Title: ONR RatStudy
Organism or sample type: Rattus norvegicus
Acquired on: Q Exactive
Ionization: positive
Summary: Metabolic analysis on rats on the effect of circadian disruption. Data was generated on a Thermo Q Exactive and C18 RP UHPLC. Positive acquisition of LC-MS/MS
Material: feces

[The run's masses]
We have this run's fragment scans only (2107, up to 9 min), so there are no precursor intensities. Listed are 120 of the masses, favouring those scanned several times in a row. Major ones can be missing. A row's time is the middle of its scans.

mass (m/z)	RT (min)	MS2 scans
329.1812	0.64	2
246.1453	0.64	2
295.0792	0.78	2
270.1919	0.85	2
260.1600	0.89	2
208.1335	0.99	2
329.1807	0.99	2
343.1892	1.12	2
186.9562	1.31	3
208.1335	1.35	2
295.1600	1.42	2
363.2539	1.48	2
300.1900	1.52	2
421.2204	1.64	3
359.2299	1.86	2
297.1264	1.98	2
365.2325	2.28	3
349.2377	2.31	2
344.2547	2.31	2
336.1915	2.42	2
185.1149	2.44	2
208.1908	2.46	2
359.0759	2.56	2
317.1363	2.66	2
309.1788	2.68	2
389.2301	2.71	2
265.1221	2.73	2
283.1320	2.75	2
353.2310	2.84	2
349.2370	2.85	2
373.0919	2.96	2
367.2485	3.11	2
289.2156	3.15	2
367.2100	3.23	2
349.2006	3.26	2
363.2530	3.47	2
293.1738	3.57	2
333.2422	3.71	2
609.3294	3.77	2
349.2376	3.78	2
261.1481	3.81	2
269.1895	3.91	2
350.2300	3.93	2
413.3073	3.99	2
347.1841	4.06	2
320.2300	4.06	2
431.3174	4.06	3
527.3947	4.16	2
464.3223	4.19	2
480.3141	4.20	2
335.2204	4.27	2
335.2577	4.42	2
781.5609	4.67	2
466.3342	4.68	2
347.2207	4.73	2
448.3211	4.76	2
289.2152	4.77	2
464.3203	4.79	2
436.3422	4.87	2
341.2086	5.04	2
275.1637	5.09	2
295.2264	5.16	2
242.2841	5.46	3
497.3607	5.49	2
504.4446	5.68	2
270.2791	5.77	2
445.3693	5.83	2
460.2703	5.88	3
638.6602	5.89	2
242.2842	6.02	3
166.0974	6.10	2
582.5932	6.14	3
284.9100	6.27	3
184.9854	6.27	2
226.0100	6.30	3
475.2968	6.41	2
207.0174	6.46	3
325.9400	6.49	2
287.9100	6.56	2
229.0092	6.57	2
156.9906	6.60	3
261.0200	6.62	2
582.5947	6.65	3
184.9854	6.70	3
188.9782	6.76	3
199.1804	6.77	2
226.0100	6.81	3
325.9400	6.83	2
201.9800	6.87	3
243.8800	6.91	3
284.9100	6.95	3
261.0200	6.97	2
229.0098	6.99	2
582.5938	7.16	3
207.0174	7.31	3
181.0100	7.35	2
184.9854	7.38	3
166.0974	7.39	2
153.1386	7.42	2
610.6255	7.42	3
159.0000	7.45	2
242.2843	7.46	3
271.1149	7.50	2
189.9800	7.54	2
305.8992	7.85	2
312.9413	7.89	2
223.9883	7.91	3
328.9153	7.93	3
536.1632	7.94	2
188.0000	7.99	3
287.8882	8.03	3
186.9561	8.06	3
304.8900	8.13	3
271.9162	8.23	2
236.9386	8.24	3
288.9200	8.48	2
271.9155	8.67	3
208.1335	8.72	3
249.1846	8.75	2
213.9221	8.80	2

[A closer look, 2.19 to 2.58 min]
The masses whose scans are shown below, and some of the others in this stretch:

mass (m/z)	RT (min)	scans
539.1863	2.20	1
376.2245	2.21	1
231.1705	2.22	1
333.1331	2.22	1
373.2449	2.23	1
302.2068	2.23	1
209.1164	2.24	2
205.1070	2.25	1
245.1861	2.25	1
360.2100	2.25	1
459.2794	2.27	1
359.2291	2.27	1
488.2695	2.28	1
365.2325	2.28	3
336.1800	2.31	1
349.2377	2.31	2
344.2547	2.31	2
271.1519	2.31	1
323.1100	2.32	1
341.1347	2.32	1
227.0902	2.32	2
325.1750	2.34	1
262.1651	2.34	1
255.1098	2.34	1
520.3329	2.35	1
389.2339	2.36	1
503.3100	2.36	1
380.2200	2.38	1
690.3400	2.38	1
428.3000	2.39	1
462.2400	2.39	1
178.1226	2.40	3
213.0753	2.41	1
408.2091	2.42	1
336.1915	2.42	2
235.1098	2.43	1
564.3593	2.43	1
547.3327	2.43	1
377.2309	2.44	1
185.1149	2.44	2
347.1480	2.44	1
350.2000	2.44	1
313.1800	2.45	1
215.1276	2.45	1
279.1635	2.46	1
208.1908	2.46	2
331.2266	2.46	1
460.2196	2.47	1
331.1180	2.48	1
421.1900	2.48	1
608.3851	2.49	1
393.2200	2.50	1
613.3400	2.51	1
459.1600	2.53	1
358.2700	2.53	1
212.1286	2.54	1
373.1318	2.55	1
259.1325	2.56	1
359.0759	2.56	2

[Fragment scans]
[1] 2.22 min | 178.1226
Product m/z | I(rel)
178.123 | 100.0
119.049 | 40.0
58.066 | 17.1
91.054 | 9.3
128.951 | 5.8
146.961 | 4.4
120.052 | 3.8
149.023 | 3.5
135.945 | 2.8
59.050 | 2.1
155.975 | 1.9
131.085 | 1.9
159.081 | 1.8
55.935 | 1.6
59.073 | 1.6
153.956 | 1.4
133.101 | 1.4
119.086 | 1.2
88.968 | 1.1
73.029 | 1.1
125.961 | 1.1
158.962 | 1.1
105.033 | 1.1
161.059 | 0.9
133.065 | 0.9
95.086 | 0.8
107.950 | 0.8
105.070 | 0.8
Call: Tentatively trimethyl(phenacyl)azanium, C[N+](C)(C)CC(=O)c1ccccc1 or a related isomer (C11H16NO, [M]+).
Structure candidates for C11H16NO [M]+, most likely first: trimethyl(phenacyl)azanium, C[N+](C)(C)CC(=O)c1ccccc1, p=37% | not listed, p=63%
Peaks: 178.123: C11H16NO+ precursor | 131.085: C10H11+ (loss of CH5NO) | 119.049: C8H7O+ (loss of C3H9N) | 91.054: C7H7+ (loss of C4H9NO) | 59.050: C3H7O+ | 58.066: C3H8N+

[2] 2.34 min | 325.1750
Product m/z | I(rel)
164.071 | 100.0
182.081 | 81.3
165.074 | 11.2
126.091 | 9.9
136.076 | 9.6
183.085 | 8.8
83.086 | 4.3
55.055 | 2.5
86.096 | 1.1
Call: Ion formula probably C16H25N2O5+. The call may need more than this one scan.
Peaks: 182.081: C9H12NO3+ | 164.071: C9H10NO2+ | 136.076: C8H10NO+ | 126.091: C7H12NO+ | 83.086: C6H11+

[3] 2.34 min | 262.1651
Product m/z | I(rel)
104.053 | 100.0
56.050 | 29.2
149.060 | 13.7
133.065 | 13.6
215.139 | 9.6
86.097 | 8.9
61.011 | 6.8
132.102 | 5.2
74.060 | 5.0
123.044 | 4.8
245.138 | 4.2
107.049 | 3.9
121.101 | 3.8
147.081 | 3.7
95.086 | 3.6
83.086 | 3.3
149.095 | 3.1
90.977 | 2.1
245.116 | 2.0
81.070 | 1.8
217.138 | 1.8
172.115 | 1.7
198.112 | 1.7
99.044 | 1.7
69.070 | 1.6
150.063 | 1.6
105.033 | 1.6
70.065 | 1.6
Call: Ion formula probably C12H24NO5+. A better scan would help confirm this. Much of the strong signal is not assigned to this ion.

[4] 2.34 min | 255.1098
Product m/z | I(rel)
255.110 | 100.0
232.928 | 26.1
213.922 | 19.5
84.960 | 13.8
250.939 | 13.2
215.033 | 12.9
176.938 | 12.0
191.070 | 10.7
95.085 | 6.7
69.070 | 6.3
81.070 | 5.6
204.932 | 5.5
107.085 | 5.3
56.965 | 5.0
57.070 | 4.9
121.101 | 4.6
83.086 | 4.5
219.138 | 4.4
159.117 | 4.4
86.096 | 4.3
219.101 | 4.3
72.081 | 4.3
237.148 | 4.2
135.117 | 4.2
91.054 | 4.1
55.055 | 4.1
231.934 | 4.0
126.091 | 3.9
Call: The ion is C13H16N2NaO2+. This ion alone may not settle the call.

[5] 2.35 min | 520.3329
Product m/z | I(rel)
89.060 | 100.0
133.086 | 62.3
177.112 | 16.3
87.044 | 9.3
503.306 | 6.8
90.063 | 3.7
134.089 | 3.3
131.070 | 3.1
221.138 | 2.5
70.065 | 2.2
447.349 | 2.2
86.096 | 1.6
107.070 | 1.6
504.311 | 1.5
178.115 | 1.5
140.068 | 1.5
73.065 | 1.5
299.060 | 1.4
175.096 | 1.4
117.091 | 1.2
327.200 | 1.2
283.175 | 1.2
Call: undecaethylene glycol, C22H46O12, [M+NH4]+, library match (level 2). SMILES OCCOCCOCCOCCOCCOCCOCCOCCOCCOCCOCCO. Belongs to Organic oxygen compounds > Organooxygen compounds.
Peaks: 503.306: C22H47O12+ (loss of NH3) | 221.138: C10H21O5+ (piece *CCOCCOCCOCCOCCO) | 177.112: C8H17O4+ (piece *CCOCCOCCOCCO) | 175.096: C8H15O4+ | 133.086: C6H13O3+ (piece *CCOCCOCCO) | 131.070: C6H11O3+ | 89.060: C4H9O2+ (piece *CCOCCO) | 87.044: C4H7O2+ | 73.065: C4H9O+

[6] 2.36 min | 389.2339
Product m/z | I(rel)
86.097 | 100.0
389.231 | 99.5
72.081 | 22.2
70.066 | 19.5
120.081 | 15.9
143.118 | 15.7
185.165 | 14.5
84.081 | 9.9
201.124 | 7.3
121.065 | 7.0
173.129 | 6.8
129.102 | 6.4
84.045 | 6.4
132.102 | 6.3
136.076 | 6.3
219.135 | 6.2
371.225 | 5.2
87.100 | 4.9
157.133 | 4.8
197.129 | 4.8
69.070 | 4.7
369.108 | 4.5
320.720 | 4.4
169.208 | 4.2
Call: By mass alone: 136.076 C8H10NO+, 120.081 C8H10N+, 86.097 C5H12N+, 84.081 C5H10N+, 84.045 C4H6NO+, 72.081 C4H10N+, 70.066 C4H8N+. Often a marker: 120.081 (phenylalanine immonium), 86.097 (leucine or isoleucine immonium), 70.066 (proline immonium); isomers are possible. No formula scored well. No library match.

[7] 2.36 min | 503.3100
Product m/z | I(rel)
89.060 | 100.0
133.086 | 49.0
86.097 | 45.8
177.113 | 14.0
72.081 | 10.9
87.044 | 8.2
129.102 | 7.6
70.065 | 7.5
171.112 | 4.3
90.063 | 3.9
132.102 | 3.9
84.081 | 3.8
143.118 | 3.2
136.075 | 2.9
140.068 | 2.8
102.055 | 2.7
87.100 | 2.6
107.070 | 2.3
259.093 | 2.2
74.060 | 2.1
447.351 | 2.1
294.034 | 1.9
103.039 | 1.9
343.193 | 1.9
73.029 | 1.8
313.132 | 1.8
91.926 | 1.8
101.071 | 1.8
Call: Elutes with scan 5, and together they fit one molecule, C22H46O12, as [M+NH4]+ there and [M+H]+ here. Going by this scan only: By mass alone: 89.060 C4H9O2+, 87.044 C4H7O2+, 86.097 C5H12N+, 72.081 C4H10N+, 70.065 C4H8N+. Often a marker: 89.060 (polyethylene glycol unit), 86.097 (leucine or isoleucine immonium); isomers are possible. Candidate ion formulas, none certain: C28H43N2O6+, score 0.15. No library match.

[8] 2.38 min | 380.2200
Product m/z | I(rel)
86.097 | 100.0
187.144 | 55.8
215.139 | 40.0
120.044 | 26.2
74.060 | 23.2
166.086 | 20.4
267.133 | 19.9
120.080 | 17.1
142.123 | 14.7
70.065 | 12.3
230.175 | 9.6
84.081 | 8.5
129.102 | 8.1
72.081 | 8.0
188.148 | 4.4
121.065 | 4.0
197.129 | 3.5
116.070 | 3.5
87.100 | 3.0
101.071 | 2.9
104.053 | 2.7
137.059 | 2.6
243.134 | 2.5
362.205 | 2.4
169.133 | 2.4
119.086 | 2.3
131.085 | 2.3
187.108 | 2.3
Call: Tentatively Thr-Ile-Phe, CCC(C)C(NC(=O)C(N)C(C)O)C(=O)NC(Cc1ccccc1)C(=O)O or a related isomer (C19H29N3O5, [M+H]+). Likely class: Polypeptides.
Peaks: 267.133: C13H19N2O4+ | 230.175: C12H24NO3+ | 215.139: C10H19N2O3+ | 187.144: C9H19N2O2+ | 166.086: C9H12NO2+ | 142.123: C8H16NO+ | 129.102: C6H13N2O+ | 121.065: C8H9O+ | 120.080: C8H10N+ | 120.044: C7H6NO+ | 86.097: C5H12N+ | 84.081: C5H10N+ | 74.060: C3H8NO+ | 72.081: C4H10N+ | 70.065: C4H8N+

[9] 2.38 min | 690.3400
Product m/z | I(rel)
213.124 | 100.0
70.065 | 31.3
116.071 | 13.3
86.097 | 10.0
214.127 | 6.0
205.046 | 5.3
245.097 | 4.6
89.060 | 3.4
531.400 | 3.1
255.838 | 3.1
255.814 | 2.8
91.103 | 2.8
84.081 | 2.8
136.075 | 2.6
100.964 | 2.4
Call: Likely formula C30H51N5O11S ([M+H]+, ion C30H52N5O11S+).
Structure candidates for C30H51N5O11S [M+H]+, most likely first: CSCCC(NCC(=O)C(O)C(O)C(O)CO)C(=O)NC(C)C(=O)NC(CC(C)C)C(=O)N1CCCC1C(=O)N1CCCC1C(=O)O (in silico), p=20% | not listed, p=80%
Peaks: 213.124: C10H17N2O3+ | 205.046: C6H9N2O6+ | 116.071: C5H10NO2+ | 86.097: C5H12N+ | 70.065: C4H8N+

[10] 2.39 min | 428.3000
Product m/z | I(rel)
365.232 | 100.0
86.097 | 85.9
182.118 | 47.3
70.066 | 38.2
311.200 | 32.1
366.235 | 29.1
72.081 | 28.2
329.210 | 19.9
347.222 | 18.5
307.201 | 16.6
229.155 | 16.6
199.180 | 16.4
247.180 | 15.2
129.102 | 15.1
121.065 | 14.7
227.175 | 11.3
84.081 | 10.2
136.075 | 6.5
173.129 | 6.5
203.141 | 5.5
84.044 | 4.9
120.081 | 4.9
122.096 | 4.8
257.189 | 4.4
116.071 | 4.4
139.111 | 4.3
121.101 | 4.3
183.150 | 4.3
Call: By mass alone: 86.097 C5H12N+, 84.081 C5H10N+, 72.081 C4H10N+, 70.066 C4H8N+. Often a marker: 86.097 (leucine or isoleucine immonium), 70.066 (proline immonium); isomers are possible. No formula scored well. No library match.

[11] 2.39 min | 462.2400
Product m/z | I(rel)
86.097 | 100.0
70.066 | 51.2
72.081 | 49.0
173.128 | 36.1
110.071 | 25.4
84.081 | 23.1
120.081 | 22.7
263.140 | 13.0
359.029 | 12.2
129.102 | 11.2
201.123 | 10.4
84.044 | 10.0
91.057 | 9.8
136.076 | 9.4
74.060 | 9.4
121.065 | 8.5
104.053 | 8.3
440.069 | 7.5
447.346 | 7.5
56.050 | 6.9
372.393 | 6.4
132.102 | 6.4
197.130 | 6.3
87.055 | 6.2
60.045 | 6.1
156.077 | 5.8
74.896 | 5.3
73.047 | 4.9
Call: By mass alone: 132.102 C6H14NO2+, 120.081 C8H10N+, 87.055 C3H7N2O+, 86.097 C5H12N+, 84.081 C5H10N+, 84.044 C4H6NO+, 74.060 C3H8NO+, 72.081 C4H10N+, 70.066 C4H8N+, 60.045 C2H6NO+, 56.050 C3H6N+. Often a marker: 120.081 (phenylalanine immonium), 86.097 (leucine or isoleucine immonium), 84.081 (lysine or pipecolate immonium); isomers are possible. No formula scored well. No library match.

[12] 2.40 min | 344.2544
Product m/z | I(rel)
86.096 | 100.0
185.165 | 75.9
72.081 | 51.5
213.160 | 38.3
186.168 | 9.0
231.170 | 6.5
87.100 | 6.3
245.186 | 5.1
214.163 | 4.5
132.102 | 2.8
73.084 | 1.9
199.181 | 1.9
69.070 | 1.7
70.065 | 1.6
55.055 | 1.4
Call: Likely formula C17H33N3O4 ([M+H]+, ion C17H34N3O4+). Likely class: Polypeptides.
Structure candidates for C17H33N3O4 [M+H]+, most likely first: Val-Ile-Ile, CCC(C)C(NC(=O)C(NC(=O)C(N)C(C)C)C(C)CC)C(=O)O, p=6% | Val-Ile-Leu, CCC(C)C(NC(=O)C(N)C(C)C)C(=O)NC(CC(C)C)C(=O)O, p=4% | Val-Leu-Ile, CCC(C)C(NC(=O)C(CC(C)C)NC(=O)C(N)C(C)C)C(=O)O, p=3% | not listed, p=87%
Peaks: 245.186: C12H25N2O3+ (loss of C5H9NO) | 231.170: C11H23N2O3+ | 213.160: C11H21N2O2+ | 185.165: C10H21N2O+ | 86.096: C5H12N+ | 72.081: C4H10N+

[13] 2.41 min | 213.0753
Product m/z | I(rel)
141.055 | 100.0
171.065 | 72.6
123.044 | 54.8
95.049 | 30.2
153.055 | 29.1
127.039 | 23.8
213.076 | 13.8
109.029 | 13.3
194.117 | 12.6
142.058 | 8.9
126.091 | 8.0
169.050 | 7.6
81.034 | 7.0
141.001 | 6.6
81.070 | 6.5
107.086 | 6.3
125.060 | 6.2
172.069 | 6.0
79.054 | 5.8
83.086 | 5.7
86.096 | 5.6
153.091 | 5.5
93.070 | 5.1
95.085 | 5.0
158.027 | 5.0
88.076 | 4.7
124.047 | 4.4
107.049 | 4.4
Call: Likely formula C10H12O5 ([M+H]+, ion C10H13O5+).
Peaks: 213.076: C10H13O5+ precursor | 171.065: C8H11O4+ (loss of C2H2O) | 169.050: C8H9O4+ (loss of C2H4O) | 153.055: C8H9O3+ (loss of C2H4O2) | 141.055: C7H9O3+ (loss of C3H4O2) | 127.039: C6H7O3+ (loss of C4H6O2) | 125.060: C7H9O2+ (loss of C3H4O3) | 123.044: C7H7O2+ (loss of C3H6O3) | 109.029: C6H5O2+ | 107.086: C8H11+ | 107.049: C7H7O+ | 95.085: C7H11+ | 95.049: C6H7O+ | 93.070: C7H9+ | 83.086: C6H11+ | 81.070: C6H9+ | 81.034: C5H5O+ | 79.054: C6H7+

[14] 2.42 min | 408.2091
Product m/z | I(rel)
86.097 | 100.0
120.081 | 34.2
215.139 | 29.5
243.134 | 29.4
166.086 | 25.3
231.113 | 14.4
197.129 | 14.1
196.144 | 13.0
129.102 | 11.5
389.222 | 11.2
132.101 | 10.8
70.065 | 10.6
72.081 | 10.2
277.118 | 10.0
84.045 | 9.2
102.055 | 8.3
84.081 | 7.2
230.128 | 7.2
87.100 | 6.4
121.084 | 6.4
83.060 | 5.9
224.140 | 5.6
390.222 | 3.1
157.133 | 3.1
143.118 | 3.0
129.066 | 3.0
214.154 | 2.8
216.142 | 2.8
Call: Tentatively Ile-Glu-Phe, CCC(C)C(N)C(=O)NC(CCC(=O)O)C(=O)NC(Cc1ccccc1)C(=O)O or a related isomer (C20H29N3O6, [M+H]+).
Structure candidates for C20H29N3O6 [M+H]+, most likely first: Ile-Glu-Phe, CCC(C)C(N)C(=O)NC(CCC(=O)O)C(=O)NC(Cc1ccccc1)C(=O)O, p=34% | Leu-Glu-Phe, CC(C)CC(N)C(=O)NC(CCC(=O)O)C(=O)NC(Cc1ccccc1)C(=O)O, p=9% | Glu-Ile-Phe, CCC(C)C(NC(=O)C(N)CCC(=O)O)C(=O)NC(Cc1ccccc1)C(=O)O, p=4% | not listed, p=53%
Peaks: 277.118: C14H17N2O4+ | 243.134: C11H19N2O4+ | 231.113: C13H15N2O2+ | 230.128: C13H16N3O+ | 224.140: C11H18N3O2+ | 215.139: C10H19N2O3+ | 197.129: C10H17N2O2+ | 196.144: C10H18N3O+ | 166.086: C9H12NO2+ | 132.101: C6H14NO2+ | 129.102: C6H13N2O+ | 120.081: C8H10N+ | 102.055: C4H8NO2+ | 86.097: C5H12N+ | 84.081: C5H10N+ | 84.045: C4H6NO+ | 83.060: C4H7N2+ | 72.081: C4H10N+ | 70.065: C4H8N+

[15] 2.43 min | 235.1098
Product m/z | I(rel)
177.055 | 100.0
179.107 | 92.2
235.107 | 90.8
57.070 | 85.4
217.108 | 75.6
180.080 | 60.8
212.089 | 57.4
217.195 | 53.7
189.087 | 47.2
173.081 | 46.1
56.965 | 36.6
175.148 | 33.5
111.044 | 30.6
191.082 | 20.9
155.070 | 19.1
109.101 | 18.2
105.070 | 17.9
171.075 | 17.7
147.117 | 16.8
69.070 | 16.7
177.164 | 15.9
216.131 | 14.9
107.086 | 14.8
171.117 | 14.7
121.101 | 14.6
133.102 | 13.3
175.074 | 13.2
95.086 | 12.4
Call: By mass alone: 171.117 C13H15+, 147.117 C11H15+, 133.102 C10H13+, 121.101 C9H13+, 109.101 C8H13+, 107.086 C8H11+, 105.070 C8H9+, 95.086 C7H11+, 69.070 C5H9+, 57.070 C4H9+. No formula scored well. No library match.

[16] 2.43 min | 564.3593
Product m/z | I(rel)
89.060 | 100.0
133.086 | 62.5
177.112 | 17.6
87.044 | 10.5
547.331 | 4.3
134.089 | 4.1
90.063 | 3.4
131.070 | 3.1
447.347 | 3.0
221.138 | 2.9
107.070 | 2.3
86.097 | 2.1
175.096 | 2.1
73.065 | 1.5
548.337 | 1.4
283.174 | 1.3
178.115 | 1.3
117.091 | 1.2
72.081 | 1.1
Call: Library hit: dodecaethylene glycol; C24H50O13; [M+NH4]+; OCCOCCOCCOCCOCCOCCOCCOCCOCCOCCOCCOCCO. Compound class: Organic oxygen compounds / Organooxygen compounds.
Peaks: 547.331: C24H51O13+ (loss of NH3) | 221.138: C10H21O5+ (piece *CCOCCOCCOCCOCCO) | 177.112: C8H17O4+ (piece *CCOCCOCCOCCO) | 175.096: C8H15O4+ | 133.086: C6H13O3+ (piece *CCOCCOCCO) | 131.070: C6H11O3+ | 117.091: C6H13O2+ | 89.060: C4H9O2+ (piece *CCOCCO) | 87.044: C4H7O2+ | 73.065: C4H9O+

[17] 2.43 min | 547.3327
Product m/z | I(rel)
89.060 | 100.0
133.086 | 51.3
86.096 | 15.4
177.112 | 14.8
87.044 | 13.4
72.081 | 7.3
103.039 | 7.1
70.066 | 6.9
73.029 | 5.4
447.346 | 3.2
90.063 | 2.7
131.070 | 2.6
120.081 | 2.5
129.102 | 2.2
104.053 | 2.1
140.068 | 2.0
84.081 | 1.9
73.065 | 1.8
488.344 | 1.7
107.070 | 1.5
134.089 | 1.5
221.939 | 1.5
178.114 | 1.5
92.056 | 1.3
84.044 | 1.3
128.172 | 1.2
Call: Comes out with scan 16, and together they fit one molecule, C24H50O13, as [M+NH4]+ there and [M+H]+ here. From this scan alone: By mass alone: 103.039 C4H7O3+, 89.060 C4H9O2+, 87.044 C4H7O2+, 86.096 C5H12N+, 73.029 C3H5O2+, 72.081 C4H10N+, 70.066 C4H8N+. Often a marker: 89.060 (polyethylene glycol unit), 86.096 (leucine or isoleucine immonium); isomers are possible. No formula scored well. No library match.

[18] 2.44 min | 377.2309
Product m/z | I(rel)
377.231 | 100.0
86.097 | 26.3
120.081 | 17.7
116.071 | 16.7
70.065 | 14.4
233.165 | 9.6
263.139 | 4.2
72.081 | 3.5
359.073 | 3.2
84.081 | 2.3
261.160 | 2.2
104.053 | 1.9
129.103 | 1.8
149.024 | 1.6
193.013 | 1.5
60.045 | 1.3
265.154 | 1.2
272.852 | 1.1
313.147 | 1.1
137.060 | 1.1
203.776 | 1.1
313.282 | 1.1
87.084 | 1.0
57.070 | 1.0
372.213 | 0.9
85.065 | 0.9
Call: By mass alone: 129.103 C6H13N2O+, 120.081 C8H10N+, 116.071 C5H10NO2+, 86.097 C5H12N+, 84.081 C5H10N+, 72.081 C4H10N+, 70.065 C4H8N+, 60.045 C2H6NO+. Often a marker: 120.081 (phenylalanine immonium), 86.097 (leucine or isoleucine immonium), 70.065 (proline immonium); isomers are possible. No formula scored well. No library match.

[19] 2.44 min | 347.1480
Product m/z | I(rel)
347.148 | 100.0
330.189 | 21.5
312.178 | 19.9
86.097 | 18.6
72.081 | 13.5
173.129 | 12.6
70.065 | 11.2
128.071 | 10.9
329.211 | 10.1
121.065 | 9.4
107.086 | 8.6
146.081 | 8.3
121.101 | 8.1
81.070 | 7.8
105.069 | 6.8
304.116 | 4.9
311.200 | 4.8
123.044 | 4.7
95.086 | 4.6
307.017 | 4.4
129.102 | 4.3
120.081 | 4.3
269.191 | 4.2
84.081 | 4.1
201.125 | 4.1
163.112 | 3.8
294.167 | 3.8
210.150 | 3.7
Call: By mass alone: 146.081 C6H12NO3+, 121.101 C9H13+, 120.081 C8H10N+, 107.086 C8H11+, 105.069 C8H9+, 95.086 C7H11+, 86.097 C5H12N+, 84.081 C5H10N+, 81.070 C6H9+, 72.081 C4H10N+, 70.065 C4H8N+. Often a marker: 120.081 (phenylalanine immonium), 86.097 (leucine or isoleucine immonium), 84.081 (lysine or pipecolate immonium); isomers are possible. No formula scored well. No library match.

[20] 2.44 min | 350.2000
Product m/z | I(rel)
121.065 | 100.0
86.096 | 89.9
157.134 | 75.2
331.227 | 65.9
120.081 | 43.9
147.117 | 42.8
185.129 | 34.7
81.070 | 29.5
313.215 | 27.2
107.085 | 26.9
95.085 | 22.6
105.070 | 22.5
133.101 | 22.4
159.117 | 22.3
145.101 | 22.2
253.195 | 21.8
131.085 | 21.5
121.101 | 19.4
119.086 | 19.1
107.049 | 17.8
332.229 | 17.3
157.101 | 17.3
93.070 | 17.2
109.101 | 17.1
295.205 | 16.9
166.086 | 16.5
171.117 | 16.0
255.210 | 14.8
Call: By mass alone: 171.117 C13H15+, 159.117 C12H15+, 157.101 C12H13+, 147.117 C11H15+, 145.101 C11H13+, 133.101 C10H13+, 131.085 C10H11+, 121.101 C9H13+, 120.081 C8H10N+, 119.086 C9H11+, 109.101 C8H13+, 107.085 C8H11+, 105.070 C8H9+, 95.085 C7H11+, 93.070 C7H9+, 86.096 C5H12N+, 81.070 C6H9+. Often a marker: 120.081 (phenylalanine immonium), 86.096 (leucine or isoleucine immonium); isomers are possible. No formula scored well. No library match.

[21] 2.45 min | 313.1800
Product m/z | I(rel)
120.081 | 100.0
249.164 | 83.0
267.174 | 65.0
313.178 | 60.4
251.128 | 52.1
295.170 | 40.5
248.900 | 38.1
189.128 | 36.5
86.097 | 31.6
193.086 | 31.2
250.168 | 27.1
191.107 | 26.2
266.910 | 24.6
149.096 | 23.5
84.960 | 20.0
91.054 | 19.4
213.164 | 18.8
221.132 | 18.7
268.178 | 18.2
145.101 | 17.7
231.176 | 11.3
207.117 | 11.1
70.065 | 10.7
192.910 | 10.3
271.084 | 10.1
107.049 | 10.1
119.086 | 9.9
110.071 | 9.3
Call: Mass differences fit H2O to 295.170, CH2O2 to 267.174, CH2O2 + H2O to 249.164. By mass alone: 145.101 C11H13+, 120.081 C8H10N+, 119.086 C9H11+, 91.054 C7H7+, 86.097 C5H12N+, 70.065 C4H8N+. Often a marker: 120.081 (phenylalanine immonium), 91.054 (benzyl or tropylium), 86.097 (leucine or isoleucine immonium); isomers are possible. No formula scored well. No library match.

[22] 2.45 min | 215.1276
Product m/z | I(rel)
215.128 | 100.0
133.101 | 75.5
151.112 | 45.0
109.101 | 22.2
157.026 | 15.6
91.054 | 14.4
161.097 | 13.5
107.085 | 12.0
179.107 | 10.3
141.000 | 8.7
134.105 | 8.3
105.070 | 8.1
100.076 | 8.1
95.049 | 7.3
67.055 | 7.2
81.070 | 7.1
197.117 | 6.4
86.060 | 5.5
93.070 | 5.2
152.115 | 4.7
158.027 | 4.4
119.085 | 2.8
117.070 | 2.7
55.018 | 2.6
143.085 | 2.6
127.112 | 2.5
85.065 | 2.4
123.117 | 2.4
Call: A weak lead: FA 11:2;O2, C11H18O4, [M+H]+.
Peaks: 215.128: C11H19O4+ precursor | 197.117: C11H17O3+ (loss of H2O) | 179.107: C11H15O2+ (loss of 2 H2O) | 161.097: C11H13O+ (loss of 3 H2O) | 151.112: C10H15O+ (loss of CH2O2 + H2O) | 133.101: C10H13+ | 109.101: C8H13+ | 107.085: C8H11+ | 105.070: C8H9+ | 95.049: C6H7O+ | 93.070: C7H9+ | 91.054: C7H7+ | 81.070: C6H9+ | 67.055: C5H7+

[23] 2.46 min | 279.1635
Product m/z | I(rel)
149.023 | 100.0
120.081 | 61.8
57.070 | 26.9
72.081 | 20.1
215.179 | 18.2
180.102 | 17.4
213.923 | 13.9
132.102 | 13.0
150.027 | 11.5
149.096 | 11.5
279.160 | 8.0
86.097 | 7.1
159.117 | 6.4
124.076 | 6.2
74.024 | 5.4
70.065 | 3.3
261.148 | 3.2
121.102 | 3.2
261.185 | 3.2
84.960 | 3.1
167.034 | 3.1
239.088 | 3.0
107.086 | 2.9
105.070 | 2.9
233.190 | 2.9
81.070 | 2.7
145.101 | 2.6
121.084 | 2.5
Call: By mass alone: 159.117 C12H15+, 120.081 C8H10N+, 86.097 C5H12N+, 74.024 C2H4NO2+, 72.081 C4H10N+, 57.070 C4H9+. Often a marker: 120.081 (phenylalanine immonium); isomers are possible. No formula scored well. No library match.

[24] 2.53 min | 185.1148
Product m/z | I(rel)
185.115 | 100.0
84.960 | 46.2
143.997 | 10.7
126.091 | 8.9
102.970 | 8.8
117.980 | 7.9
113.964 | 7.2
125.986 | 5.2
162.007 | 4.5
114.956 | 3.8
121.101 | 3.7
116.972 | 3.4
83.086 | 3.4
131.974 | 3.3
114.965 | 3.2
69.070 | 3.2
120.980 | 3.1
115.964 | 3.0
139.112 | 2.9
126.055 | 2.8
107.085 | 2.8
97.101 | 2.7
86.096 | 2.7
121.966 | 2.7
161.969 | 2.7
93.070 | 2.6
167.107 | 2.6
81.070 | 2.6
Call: Likely inorganic or metal-containing ion. A better scan would help confirm this.

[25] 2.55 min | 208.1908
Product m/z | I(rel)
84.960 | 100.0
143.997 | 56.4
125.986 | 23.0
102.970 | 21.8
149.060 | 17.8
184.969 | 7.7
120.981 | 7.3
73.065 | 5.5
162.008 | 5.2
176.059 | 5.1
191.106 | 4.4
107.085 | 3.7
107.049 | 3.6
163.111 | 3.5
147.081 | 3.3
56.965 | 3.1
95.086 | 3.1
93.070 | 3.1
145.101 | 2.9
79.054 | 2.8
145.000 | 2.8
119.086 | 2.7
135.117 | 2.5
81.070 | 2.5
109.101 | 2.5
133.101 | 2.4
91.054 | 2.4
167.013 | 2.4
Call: Ion formula probably C10H26NO3+. The call may need more than this one scan. Much of the strong signal is not assigned to this ion.

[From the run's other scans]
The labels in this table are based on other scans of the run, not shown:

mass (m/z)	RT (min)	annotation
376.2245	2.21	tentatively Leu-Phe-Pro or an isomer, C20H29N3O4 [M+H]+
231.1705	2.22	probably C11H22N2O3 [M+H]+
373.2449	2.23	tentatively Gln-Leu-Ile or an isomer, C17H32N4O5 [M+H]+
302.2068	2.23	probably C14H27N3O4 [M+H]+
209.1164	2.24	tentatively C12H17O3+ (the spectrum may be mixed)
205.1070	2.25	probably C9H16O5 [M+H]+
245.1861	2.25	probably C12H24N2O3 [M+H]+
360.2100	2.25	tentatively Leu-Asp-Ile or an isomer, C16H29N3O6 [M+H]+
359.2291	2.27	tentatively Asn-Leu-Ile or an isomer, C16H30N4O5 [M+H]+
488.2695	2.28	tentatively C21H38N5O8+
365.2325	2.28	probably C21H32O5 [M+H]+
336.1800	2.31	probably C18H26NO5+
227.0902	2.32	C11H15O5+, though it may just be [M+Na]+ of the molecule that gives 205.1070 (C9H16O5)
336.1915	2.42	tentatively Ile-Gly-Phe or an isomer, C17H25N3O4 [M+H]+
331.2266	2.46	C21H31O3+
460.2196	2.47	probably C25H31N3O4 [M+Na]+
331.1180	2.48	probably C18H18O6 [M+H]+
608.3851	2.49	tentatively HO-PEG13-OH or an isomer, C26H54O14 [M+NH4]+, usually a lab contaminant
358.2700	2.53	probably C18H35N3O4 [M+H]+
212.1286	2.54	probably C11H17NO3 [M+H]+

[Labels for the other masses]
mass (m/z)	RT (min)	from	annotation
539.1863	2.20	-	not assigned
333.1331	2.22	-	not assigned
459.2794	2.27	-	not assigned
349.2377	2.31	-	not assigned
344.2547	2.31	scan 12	probably C17H33N3O4 [M+H]+
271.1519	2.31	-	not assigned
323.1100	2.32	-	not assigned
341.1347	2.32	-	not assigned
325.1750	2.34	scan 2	tentatively C16H25N2O5+
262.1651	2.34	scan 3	tentatively C12H24NO5+ (the spectrum may be mixed)
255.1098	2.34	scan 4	probably C13H16N2NaO2+
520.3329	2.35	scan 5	putatively undecaethylene glycol, C22H46O12 [M+NH4]+, usually a lab contaminant
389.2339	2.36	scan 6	not assigned
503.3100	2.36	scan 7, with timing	probably [M+H]+ of the molecule that gives 520.3329 (putatively undecaethylene glycol), usually a lab contaminant
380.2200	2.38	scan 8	tentatively Thr-Ile-Phe or an isomer, C19H29N3O5 [M+H]+
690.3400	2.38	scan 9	probably C30H51N5O11S [M+H]+
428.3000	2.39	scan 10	not assigned
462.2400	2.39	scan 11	not assigned
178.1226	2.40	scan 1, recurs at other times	tentatively trimethyl(phenacyl)azanium or an isomer, C11H16NO [M]+ (perhaps background, or a peak's tail)
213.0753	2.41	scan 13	probably C10H12O5 [M+H]+
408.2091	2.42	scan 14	tentatively Ile-Glu-Phe or an isomer, C20H29N3O6 [M+H]+
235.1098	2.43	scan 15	not assigned
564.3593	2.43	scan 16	putatively dodecaethylene glycol, C24H50O13 [M+NH4]+, usually a lab contaminant
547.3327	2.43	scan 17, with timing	probably [M+H]+ of the molecule that gives 564.3593 (putatively dodecaethylene glycol), usually a lab contaminant
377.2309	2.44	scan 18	not assigned
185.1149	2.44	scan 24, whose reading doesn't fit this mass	not assigned
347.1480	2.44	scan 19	not assigned
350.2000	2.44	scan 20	not assigned
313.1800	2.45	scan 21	not assigned
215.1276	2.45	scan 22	tentatively FA 11:2;O2, C11H18O4 [M+H]+
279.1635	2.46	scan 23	not assigned
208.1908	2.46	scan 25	tentatively C10H26NO3+ (the spectrum may be mixed)
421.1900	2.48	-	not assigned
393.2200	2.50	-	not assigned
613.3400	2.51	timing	probably [M+Na]+ of the molecule that gives 608.3851 (tentatively HO-PEG13-OH or an isomer), usually a lab contaminant
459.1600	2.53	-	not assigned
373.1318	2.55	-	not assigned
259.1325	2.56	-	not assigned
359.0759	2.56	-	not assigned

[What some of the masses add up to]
- At 2.35 min, 2 masses probably come from one molecule, putatively undecaethylene glycol (C22H46O12), usually a lab contaminant: 520.3329 [M+NH4]+ and 503.3100 [M+H]+.
- At 2.43 min, 2 masses probably come from one molecule, putatively dodecaethylene glycol (C24H50O13), usually a lab contaminant: 564.3593 [M+NH4]+ and 547.3327 [M+H]+.
- At 2.49 min, 2 masses probably come from one molecule, tentatively HO-PEG13-OH or an isomer (C26H54O14), usually a lab contaminant: 608.3851 [M+NH4]+ and 613.3400 [M+Na]+.